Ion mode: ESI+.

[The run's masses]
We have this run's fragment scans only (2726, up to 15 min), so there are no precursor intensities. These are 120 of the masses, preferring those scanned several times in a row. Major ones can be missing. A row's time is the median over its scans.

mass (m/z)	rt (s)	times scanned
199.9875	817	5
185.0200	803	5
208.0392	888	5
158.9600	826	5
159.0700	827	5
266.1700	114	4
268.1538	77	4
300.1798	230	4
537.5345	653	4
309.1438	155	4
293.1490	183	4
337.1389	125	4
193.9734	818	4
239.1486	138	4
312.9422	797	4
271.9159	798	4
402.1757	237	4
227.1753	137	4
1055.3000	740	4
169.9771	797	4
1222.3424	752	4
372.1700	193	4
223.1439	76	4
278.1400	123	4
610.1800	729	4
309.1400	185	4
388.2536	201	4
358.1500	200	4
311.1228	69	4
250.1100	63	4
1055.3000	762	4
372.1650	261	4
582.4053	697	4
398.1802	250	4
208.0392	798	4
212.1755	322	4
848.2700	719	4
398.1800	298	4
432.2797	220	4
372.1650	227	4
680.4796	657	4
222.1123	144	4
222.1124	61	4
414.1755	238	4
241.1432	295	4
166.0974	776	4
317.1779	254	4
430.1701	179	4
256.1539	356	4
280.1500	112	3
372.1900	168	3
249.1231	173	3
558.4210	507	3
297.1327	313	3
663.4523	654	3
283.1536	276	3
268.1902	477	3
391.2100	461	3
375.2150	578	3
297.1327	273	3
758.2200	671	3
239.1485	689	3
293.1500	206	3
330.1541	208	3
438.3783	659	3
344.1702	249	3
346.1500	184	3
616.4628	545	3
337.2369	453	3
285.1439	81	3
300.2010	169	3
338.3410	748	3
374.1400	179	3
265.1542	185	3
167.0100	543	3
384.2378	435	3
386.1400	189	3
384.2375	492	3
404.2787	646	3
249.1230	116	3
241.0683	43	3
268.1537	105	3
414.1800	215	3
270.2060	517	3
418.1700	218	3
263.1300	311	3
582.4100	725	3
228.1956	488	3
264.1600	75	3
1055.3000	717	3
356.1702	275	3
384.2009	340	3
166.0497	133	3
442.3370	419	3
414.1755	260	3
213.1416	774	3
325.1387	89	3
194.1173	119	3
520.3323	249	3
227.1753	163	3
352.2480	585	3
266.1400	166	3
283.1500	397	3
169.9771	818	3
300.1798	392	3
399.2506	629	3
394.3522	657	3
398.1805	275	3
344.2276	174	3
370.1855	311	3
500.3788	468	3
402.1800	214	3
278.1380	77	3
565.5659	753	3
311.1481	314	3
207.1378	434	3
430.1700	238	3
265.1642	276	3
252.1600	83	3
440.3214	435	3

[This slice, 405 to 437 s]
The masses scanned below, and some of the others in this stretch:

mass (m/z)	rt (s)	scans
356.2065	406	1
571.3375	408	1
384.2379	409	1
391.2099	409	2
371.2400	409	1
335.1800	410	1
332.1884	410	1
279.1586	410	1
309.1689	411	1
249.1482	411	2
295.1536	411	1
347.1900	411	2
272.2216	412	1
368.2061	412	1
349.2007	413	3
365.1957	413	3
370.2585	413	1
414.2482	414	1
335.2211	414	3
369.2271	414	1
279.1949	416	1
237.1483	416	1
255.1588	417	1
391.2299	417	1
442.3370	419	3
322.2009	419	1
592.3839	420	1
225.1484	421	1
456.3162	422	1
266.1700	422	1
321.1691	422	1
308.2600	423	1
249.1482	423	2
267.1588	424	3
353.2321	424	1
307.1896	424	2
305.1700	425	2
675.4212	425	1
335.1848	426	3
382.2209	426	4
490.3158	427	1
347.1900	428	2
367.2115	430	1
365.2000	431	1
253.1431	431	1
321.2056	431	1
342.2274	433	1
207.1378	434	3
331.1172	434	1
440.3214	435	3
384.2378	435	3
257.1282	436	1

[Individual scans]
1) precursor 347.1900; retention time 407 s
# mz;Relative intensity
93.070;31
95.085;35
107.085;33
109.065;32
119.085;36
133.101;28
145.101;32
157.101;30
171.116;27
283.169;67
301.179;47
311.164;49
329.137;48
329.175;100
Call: Probably not a sample metabolite as such: calcium adduct ion, CaC16H34NO2Cl+. (p = 0.64)

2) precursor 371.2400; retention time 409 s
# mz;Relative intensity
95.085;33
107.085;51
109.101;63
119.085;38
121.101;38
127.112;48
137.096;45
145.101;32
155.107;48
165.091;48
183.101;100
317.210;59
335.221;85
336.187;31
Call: Fragments with one fitting formula: 165.091 C10H13O2+, 155.107 C9H15O2+, 137.096 C9H13O+, 127.112 C8H15O+, 119.085 C9H11+, 109.101 C8H13+, 107.085 C8H11+, 95.085 C7H11+.

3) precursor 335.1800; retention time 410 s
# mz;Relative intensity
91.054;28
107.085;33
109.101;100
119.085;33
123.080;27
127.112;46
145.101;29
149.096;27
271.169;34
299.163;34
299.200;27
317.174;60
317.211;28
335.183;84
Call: Fragments with one fitting formula: 149.096 C10H13O+, 127.112 C8H15O+, 119.085 C9H11+, 109.101 C8H13+, 107.085 C8H11+, 91.054 C7H7+.

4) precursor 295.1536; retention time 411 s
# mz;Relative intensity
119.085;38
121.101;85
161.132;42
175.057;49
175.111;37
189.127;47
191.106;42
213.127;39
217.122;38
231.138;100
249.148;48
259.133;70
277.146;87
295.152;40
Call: Ion C16H23O5+, likely [M+H]+ of C16H22O5; structure open. (p = 0.92).
Peak assignments: 119.085 C9H11+ (C7H12O5 lost); 161.132 C12H17+ (C4H6O5 lost); 175.111 C12H15O+ (C4H8O4 lost); 189.127 C13H17O+ (C3H6O4 lost); 191.106 C12H15O2+ (C4H8O3 lost); 213.127 C15H17O+; 217.122 C14H17O2+ (C2H6O3 lost); 231.138 C15H19O2+ (CH2O2 + H2O lost); 249.148 C15H21O3+ (CH2O2 lost); 259.133 C16H19O3+ (2 H2O lost); 295.152 precursor

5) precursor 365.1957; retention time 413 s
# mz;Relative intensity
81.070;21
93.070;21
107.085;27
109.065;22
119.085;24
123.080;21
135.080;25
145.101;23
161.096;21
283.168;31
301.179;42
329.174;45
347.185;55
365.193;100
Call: Composition C20H29O6+; not identified further. (p = 1.00).
Peak assignments: 81.070 C6H9+; 93.070 C7H9+; 107.085 C8H11+; 109.065 C7H9O+; 119.085 C9H11+; 161.096 C11H13O+; 283.168 C19H23O2+; 301.179 C19H25O3+ (CH2O2 + H2O lost); 329.174 C20H25O4+ (2 H2O lost); 347.185 C20H27O5+ (H2O lost); 365.193 precursor

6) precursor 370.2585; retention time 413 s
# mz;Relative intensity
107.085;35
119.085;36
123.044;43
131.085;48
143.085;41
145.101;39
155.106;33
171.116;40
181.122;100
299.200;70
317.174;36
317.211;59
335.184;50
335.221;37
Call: Ion C20H36NO5+, likely [M+NH4]+ of C20H32O5; structure open. (p = 0.81).
Peak assignments: 107.085 C8H11+; 119.085 C9H11+; 123.044 C7H7O2+; 131.085 C10H11+; 143.085 C11H11+; 155.106 C9H15O2+; 171.116 C13H15+; 181.122 C11H17O2+ (C9H19NO3 lost); 299.200 C20H27O2+; 317.211 C20H29O3+ (2 H2O + NH3 lost); 335.221 C20H31O4+ (H2O + NH3 lost)

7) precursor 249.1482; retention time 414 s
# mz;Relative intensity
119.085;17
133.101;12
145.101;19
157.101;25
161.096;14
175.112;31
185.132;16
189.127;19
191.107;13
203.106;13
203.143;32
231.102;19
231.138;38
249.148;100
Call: Composition C15H21O3+; not identified further. (p = 1.00).
Peak assignments: 119.085 C9H11+ (C6H10O3 lost); 157.101 C12H13+ (C3H8O3 lost); 161.096 C11H13O+ (C4H8O2 lost); 175.112 C12H15O+ (C3H6O2 lost); 185.132 C14H17+ (CH2O2 + H2O lost); 189.127 C13H17O+ (C2H4O2 lost); 191.107 C12H15O2+ (C3H6O lost); 203.106 C13H15O2+ (C2H6O lost); 203.143 C14H19O+ (CH2O2 lost); 231.138 C15H19O2+ (H2O lost); 249.148 precursor

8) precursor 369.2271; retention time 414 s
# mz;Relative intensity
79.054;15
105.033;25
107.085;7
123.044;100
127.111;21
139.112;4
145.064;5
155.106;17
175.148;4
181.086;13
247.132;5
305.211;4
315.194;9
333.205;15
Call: Tentative composition C20H33O6+. (p = 0.59).
Peak assignments: 79.054 C6H7+; 105.033 C7H5O+; 107.085 C8H11+; 123.044 C7H7O2+; 127.111 C8H15O+; 139.112 C9H15O+; 145.064 C10H9O+; 155.106 C9H15O2+; 175.148 C13H19+ (C7H14O6 lost); 181.086 C10H13O3+ (C10H20O3 lost); 315.194 C20H27O3+ (3 H2O lost); 333.205 C20H29O4+ (2 H2O lost)

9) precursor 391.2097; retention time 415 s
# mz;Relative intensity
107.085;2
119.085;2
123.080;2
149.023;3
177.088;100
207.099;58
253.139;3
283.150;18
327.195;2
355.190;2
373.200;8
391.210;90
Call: Tentative composition C22H31O6+. This scan alone may not settle the call. Much of the strong signal is not assigned to this ion.

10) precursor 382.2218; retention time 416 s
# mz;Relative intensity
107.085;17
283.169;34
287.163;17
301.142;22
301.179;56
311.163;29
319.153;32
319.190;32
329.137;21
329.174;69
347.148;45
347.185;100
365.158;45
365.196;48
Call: Ion C20H32NO6+, likely [M+NH4]+ of C20H28O6; structure open. (p = 0.98).
Peak assignments: 107.085 C8H11+; 283.169 C19H23O2+; 287.163 C18H23O3+; 301.142 C18H21O4+; 301.179 C19H25O3+; 311.163 C20H23O3+; 319.153 C18H23O5+; 319.190 C19H27O4+ (CH5NO2 lost); 329.174 C20H25O4+ (2 H2O + NH3 lost); 347.185 C20H27O5+ (H2O + NH3 lost); 365.196 C20H29O6+ (NH3 lost)

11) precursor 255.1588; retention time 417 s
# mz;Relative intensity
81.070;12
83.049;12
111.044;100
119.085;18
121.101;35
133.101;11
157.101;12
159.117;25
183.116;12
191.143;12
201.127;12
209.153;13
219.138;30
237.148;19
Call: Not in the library, but it fragments like 7-methylidene-10-oxo-4-propan-2-ylundec-5-enoic acid (C=C(C=CC(CCC(=O)O)C(C)C)CCC(C)=O) offset by +1.9793 = +O -CH2. Formula C14H22O4, [M+H]+. Treat the relationship as a lead only.
Peak assignments: 81.070 C6H9+ (C8H14O4 lost); 83.049 C5H7O+ (C9H16O3 lost); 111.044 C6H7O2+ (C8H16O2 lost); 119.085 C9H11+ (C5H12O4 lost); 157.101 C12H13+; 191.143 C13H19O+ (CH2O2 + H2O lost); 201.127 C14H17O+ (3 H2O lost); 219.138 C14H19O2+ (2 H2O lost); 237.148 C14H21O3+ (H2O lost)

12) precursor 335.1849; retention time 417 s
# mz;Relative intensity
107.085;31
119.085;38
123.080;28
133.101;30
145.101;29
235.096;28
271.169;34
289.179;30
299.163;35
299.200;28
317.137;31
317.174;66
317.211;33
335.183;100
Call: Composition C19H27O5+; not identified further. (p = 1.00).
Peak assignments: 107.085 C8H11+; 119.085 C9H11+; 235.096 C13H15O4+ (C6H12O lost); 271.169 C18H23O2+ (CH2O2 + H2O lost); 289.179 C18H25O3+ (CH2O2 lost); 299.163 C19H23O3+ (2 H2O lost); 317.174 C19H25O4+ (H2O lost); 335.183 precursor

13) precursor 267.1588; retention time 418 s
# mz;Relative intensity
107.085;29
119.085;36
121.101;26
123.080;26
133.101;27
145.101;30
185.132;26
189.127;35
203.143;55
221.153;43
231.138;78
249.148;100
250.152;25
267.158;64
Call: Ion C15H23O4+, likely [M+H]+ of C15H22O4; structure open. (p = 0.91). Class: Prenol lipids.
Peak assignments: 107.085 C8H11+ (C7H12O4 lost); 119.085 C9H11+ (C6H12O4 lost); 185.132 C14H17+; 189.127 C13H17O+ (C2H6O3 lost); 203.143 C14H19O+ (CH2O2 + H2O lost); 221.153 C14H21O2+ (CH2O2 lost); 231.138 C15H19O2+ (2 H2O lost); 249.148 C15H21O3+ (H2O lost); 267.158 precursor

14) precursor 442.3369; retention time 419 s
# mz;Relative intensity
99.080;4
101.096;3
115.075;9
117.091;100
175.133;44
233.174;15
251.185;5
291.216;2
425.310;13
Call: [M+NH4]+ of C21H44O8, probably PPG (7), CC(O)COC(C)COC(C)COC(C)COC(C)COC(C)COC(C)CO. (p = 0.76).
Possible structures for C21H44O8 [M+NH4]+ (probability): PPG (7), CC(O)COC(C)COC(C)COC(C)COC(C)COC(C)COC(C)CO 0.76; CC(O)COCC(C)OCC(C)OCC(C)OCC(C)OCC(C)OCC(C)O 0.04; not listed 0.20
Peak assignments: 115.075 C6H11O2+; 117.091 C6H13O2+; 175.133 C9H19O3+; 233.174 C12H25O4+; 251.185 C12H27O5+ (C9H21NO3 lost); 425.310 C21H45O8+ (NH3 lost)

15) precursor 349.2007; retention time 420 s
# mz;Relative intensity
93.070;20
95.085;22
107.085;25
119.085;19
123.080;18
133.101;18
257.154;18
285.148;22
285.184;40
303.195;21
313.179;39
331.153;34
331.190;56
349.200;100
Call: Composition C20H29O5+; not identified further. (p = 1.00).
Peak assignments: 93.070 C7H9+; 95.085 C7H11+; 107.085 C8H11+; 119.085 C9H11+; 257.154 C17H21O2+ (C3H8O3 lost); 285.148 C18H21O3+; 285.184 C19H25O2+ (CH2O2 + H2O lost); 303.195 C19H27O3+ (CH2O2 lost); 313.179 C20H25O3+ (2 H2O lost); 331.190 C20H27O4+ (H2O lost); 349.200 precursor

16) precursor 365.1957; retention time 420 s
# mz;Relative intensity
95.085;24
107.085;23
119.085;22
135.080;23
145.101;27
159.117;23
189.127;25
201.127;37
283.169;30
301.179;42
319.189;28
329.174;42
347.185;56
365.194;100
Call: Composition C20H29O6+; not identified further. (p = 1.00).
Peak assignments: 95.085 C7H11+; 107.085 C8H11+; 119.085 C9H11+; 189.127 C13H17O+ (C7H12O5 lost); 201.127 C14H17O+ (C6H12O5 lost); 283.169 C19H23O2+; 301.179 C19H25O3+ (CH2O2 + H2O lost); 319.189 C19H27O4+ (CH2O2 lost); 329.174 C20H25O4+ (2 H2O lost); 347.185 C20H27O5+ (H2O lost); 365.194 precursor

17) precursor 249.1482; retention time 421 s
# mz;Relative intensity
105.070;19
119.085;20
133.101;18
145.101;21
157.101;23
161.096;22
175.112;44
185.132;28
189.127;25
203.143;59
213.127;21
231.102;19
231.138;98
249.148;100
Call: Composition C15H21O3+; not identified further. (p = 1.00).
Peak assignments: 105.070 C8H9+ (C7H12O3 lost); 119.085 C9H11+ (C6H10O3 lost); 157.101 C12H13+ (C3H8O3 lost); 161.096 C11H13O+ (C4H8O2 lost); 175.112 C12H15O+ (C3H6O2 lost); 185.132 C14H17+ (CH2O2 + H2O lost); 189.127 C13H17O+ (C2H4O2 lost); 203.143 C14H19O+ (CH2O2 lost); 213.127 C15H17O+ (2 H2O lost); 231.138 C15H19O2+ (H2O lost); 249.148 precursor

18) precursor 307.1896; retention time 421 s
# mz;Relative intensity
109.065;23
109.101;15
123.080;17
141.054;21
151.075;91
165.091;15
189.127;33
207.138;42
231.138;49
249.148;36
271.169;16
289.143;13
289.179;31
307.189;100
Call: Composition C18H27O4+; not identified further. (p = 1.00).
Peak assignments: 109.065 C7H9O+ (C11H18O3 lost); 109.101 C8H13+ (C10H14O4 lost); 141.054 C7H9O3+ (C11H18O lost); 151.075 C9H11O2+ (C9H16O2 lost); 165.091 C10H13O2+ (C8H14O2 lost); 189.127 C13H17O+ (C5H10O3 lost); 207.138 C13H19O2+ (C5H8O2 lost); 231.138 C15H19O2+ (C3H8O2 lost); 249.148 C15H21O3+ (C3H6O lost); 271.169 C18H23O2+ (2 H2O lost); 289.179 C18H25O3+ (H2O lost); 307.189 precursor

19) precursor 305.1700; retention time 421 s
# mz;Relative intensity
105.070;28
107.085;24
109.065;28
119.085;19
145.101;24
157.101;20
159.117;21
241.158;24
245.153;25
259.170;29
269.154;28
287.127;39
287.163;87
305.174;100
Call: Fragments with one fitting formula: 157.101 C12H13+, 119.085 C9H11+, 109.065 C7H9O+, 107.085 C8H11+, 105.070 C8H9+.

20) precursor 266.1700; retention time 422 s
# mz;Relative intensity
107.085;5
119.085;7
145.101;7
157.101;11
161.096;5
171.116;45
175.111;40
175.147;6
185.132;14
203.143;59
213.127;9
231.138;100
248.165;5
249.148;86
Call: Fragments with one fitting formula: 119.085 C9H11+.

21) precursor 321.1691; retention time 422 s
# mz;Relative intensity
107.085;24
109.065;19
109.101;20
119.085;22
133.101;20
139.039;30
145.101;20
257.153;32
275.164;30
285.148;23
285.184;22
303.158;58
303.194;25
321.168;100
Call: Ion C18H25O5+, likely [M+H]+ of C18H24O5; structure open. (p = 0.90).
Peak assignments: 107.085 C8H11+; 109.065 C7H9O+; 109.101 C8H13+; 119.085 C9H11+; 139.039 C7H7O3+ (C11H18O2 lost); 257.153 C17H21O2+ (CH2O2 + H2O lost); 275.164 C17H23O3+ (CH2O2 lost); 285.148 C18H21O3+ (2 H2O lost); 303.158 C18H23O4+ (H2O lost); 321.168 precursor

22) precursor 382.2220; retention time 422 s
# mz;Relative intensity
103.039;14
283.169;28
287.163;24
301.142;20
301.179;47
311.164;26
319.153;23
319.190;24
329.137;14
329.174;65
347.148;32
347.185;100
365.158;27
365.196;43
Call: Ion C20H32NO6+, likely [M+NH4]+ of C20H28O6; structure open. (p = 0.97).
Peak assignments: 103.039 C4H7O3+; 283.169 C19H23O2+; 287.163 C18H23O3+; 301.142 C18H21O4+; 301.179 C19H25O3+; 311.164 C20H23O3+; 319.153 C18H23O5+; 319.190 C19H27O4+ (CH5NO2 lost); 329.174 C20H25O4+ (2 H2O + NH3 lost); 347.185 C20H27O5+ (H2O + NH3 lost); 365.196 C20H29O6+ (NH3 lost)

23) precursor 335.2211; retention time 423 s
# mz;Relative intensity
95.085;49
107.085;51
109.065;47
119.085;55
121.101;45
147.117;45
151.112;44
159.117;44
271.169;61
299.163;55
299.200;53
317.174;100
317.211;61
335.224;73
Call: Composition C20H31O4+; not identified further. (p = 1.00).
Peak assignments: 95.085 C7H11+; 107.085 C8H11+; 109.065 C7H9O+; 119.085 C9H11+; 147.117 C11H15+ (C9H16O4 lost); 151.112 C10H15O+ (C10H16O3 lost); 271.169 C18H23O2+; 299.200 C20H27O2+ (2 H2O lost); 317.211 C20H29O3+ (H2O lost); 335.224 precursor

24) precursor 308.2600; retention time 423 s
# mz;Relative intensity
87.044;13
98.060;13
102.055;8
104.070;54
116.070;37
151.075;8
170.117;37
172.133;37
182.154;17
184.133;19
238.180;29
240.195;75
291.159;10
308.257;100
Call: Fragments with one fitting formula: 172.133 C9H18NO2+, 170.117 C9H16NO2+, 116.070 C5H10NO2+, 104.070 C4H10NO2+, 102.055 C4H8NO2+, 98.060 C5H8NO+, 87.044 C4H7O2+.

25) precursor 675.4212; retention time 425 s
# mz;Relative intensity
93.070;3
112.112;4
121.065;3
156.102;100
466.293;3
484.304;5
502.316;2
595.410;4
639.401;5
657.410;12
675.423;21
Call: Mass differences fit H2O to 657.410. Candidate ion formulas, none certain: C37H59N2O9+ 0.55. Top candidate: [M+H]+ of C37H58N2O9. If C37H59N2O9+: assigned product ions: 657.410 C37H57N2O8+, 639.401 C37H55N2O7+, 484.304 C29H42NO5+, 156.102 C8H14NO2+, 112.112 C7H14N+.

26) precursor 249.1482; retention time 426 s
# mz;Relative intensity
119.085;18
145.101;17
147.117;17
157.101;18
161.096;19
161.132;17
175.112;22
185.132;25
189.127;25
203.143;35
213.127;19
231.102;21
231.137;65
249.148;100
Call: Composition C15H21O3+; not identified further. (p = 1.00).
Peak assignments: 119.085 C9H11+ (C6H10O3 lost); 147.117 C11H15+ (C4H6O3 lost); 157.101 C12H13+ (C3H8O3 lost); 161.096 C11H13O+ (C4H8O2 lost); 161.132 C12H17+ (C3H4O3 lost); 175.112 C12H15O+ (C3H6O2 lost); 185.132 C14H17+ (CH2O2 + H2O lost); 189.127 C13H17O+ (C2H4O2 lost); 203.143 C14H19O+ (CH2O2 lost); 213.127 C15H17O+ (2 H2O lost); 231.137 C15H19O2+ (H2O lost); 249.148 precursor

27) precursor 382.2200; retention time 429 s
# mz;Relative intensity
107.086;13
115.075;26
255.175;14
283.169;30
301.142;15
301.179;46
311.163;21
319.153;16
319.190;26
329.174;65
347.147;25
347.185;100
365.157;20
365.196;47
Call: Ion C20H32NO6+, likely [M+NH4]+ of C20H28O6; structure open. (p = 0.97).
Peak assignments: 107.086 C8H11+; 115.075 C6H11O2+; 255.175 C18H23O+; 283.169 C19H23O2+; 301.142 C18H21O4+; 301.179 C19H25O3+; 311.163 C20H23O3+; 319.153 C18H23O5+; 319.190 C19H27O4+ (CH5NO2 lost); 329.174 C20H25O4+ (2 H2O + NH3 lost); 347.185 C20H27O5+ (H2O + NH3 lost); 365.196 C20H29O6+ (NH3 lost)

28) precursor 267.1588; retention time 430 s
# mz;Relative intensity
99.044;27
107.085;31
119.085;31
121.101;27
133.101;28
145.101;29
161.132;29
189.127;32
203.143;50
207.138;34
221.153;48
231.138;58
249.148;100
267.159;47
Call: Composition C15H23O4+; not identified further. (p = 1.00).
Peak assignments: 99.044 C5H7O2+ (C10H16O2 lost); 107.085 C8H11+ (C7H12O4 lost); 119.085 C9H11+ (C6H12O4 lost); 161.132 C12H17+ (C3H6O4 lost); 189.127 C13H17O+ (C2H6O3 lost); 203.143 C14H19O+ (CH2O2 + H2O lost); 207.138 C13H19O2+ (C2H4O2 lost); 221.153 C14H21O2+ (CH2O2 lost); 231.138 C15H19O2+ (2 H2O lost); 249.148 C15H21O3+ (H2O lost); 267.159 precursor

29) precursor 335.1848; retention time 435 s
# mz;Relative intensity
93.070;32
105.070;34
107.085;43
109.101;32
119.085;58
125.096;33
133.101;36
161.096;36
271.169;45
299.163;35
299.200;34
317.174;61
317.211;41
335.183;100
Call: Composition C19H27O5+; not identified further. (p = 1.00).
Peak assignments: 93.070 C7H9+; 105.070 C8H9+; 107.085 C8H11+; 109.101 C8H13+; 119.085 C9H11+; 125.096 C8H13O+; 161.096 C11H13O+ (C8H14O4 lost); 271.169 C18H23O2+ (CH2O2 + H2O lost); 299.163 C19H23O3+ (2 H2O lost); 317.174 C19H25O4+ (H2O lost); 335.183 precursor

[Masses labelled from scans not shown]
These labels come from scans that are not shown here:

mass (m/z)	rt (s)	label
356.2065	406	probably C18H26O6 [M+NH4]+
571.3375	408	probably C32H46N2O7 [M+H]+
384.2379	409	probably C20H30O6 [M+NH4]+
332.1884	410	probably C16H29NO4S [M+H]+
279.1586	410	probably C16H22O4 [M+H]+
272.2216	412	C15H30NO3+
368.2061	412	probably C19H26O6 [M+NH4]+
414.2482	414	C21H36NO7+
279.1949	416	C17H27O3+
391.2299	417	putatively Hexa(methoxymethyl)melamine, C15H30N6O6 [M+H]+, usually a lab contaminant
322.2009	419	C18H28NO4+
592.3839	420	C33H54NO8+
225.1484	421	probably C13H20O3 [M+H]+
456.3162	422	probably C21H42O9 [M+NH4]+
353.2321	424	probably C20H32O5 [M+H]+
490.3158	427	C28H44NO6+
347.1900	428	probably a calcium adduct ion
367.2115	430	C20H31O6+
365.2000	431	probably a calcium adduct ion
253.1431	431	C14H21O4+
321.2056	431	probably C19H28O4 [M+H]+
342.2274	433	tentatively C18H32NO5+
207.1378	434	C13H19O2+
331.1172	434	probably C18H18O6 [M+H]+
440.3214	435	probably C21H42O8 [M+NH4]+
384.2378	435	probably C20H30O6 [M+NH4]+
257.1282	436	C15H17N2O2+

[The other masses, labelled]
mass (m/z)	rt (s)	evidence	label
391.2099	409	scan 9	tentatively C22H31O6+ (the spectrum may be mixed)
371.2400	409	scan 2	not assigned
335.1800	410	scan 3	not assigned
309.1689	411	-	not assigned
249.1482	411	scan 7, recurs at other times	C15H21O3+ (perhaps background, or a peak's tail)
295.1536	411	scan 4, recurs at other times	probably C16H22O5 [M+H]+ (perhaps background, or a peak's tail)
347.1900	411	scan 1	probably a calcium adduct ion
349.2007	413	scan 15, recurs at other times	C20H29O5+ (perhaps background, or a peak's tail)
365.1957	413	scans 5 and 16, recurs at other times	C20H29O6+ (perhaps background, or a peak's tail)
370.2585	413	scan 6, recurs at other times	probably C20H32O5 [M+NH4]+ (perhaps background, or a peak's tail)
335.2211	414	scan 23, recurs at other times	C20H31O4+ (perhaps background, or a peak's tail)
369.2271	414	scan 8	tentatively C20H33O6+
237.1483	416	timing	probably [M+H-H2O]+ of the molecule that gives 255.1588 (C14H22O4)
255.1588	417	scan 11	probably C14H22O4 [M+H]+
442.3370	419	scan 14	likely PPG (7), C21H44O8 [M+NH4]+, usually a lab contaminant
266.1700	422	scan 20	not assigned
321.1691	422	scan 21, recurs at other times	probably C18H24O5 [M+H]+ (perhaps background, or a peak's tail)
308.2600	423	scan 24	not assigned
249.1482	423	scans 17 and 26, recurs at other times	C15H21O3+ (perhaps background, or a peak's tail)
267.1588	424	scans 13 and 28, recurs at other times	probably C15H22O4 [M+H]+ (perhaps background, or a peak's tail)
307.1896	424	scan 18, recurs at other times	C18H27O4+ (perhaps background, or a peak's tail)
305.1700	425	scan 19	not assigned
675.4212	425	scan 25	not assigned
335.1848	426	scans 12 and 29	C19H27O5+
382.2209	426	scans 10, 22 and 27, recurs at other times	probably C20H28O6 [M+NH4]+ (perhaps background, or a peak's tail)

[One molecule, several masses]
- At 417 s, 2 masses probably come from one molecule, C14H22O4: 255.1588 [M+H]+ and 237.1483 [M+H-H2O]+.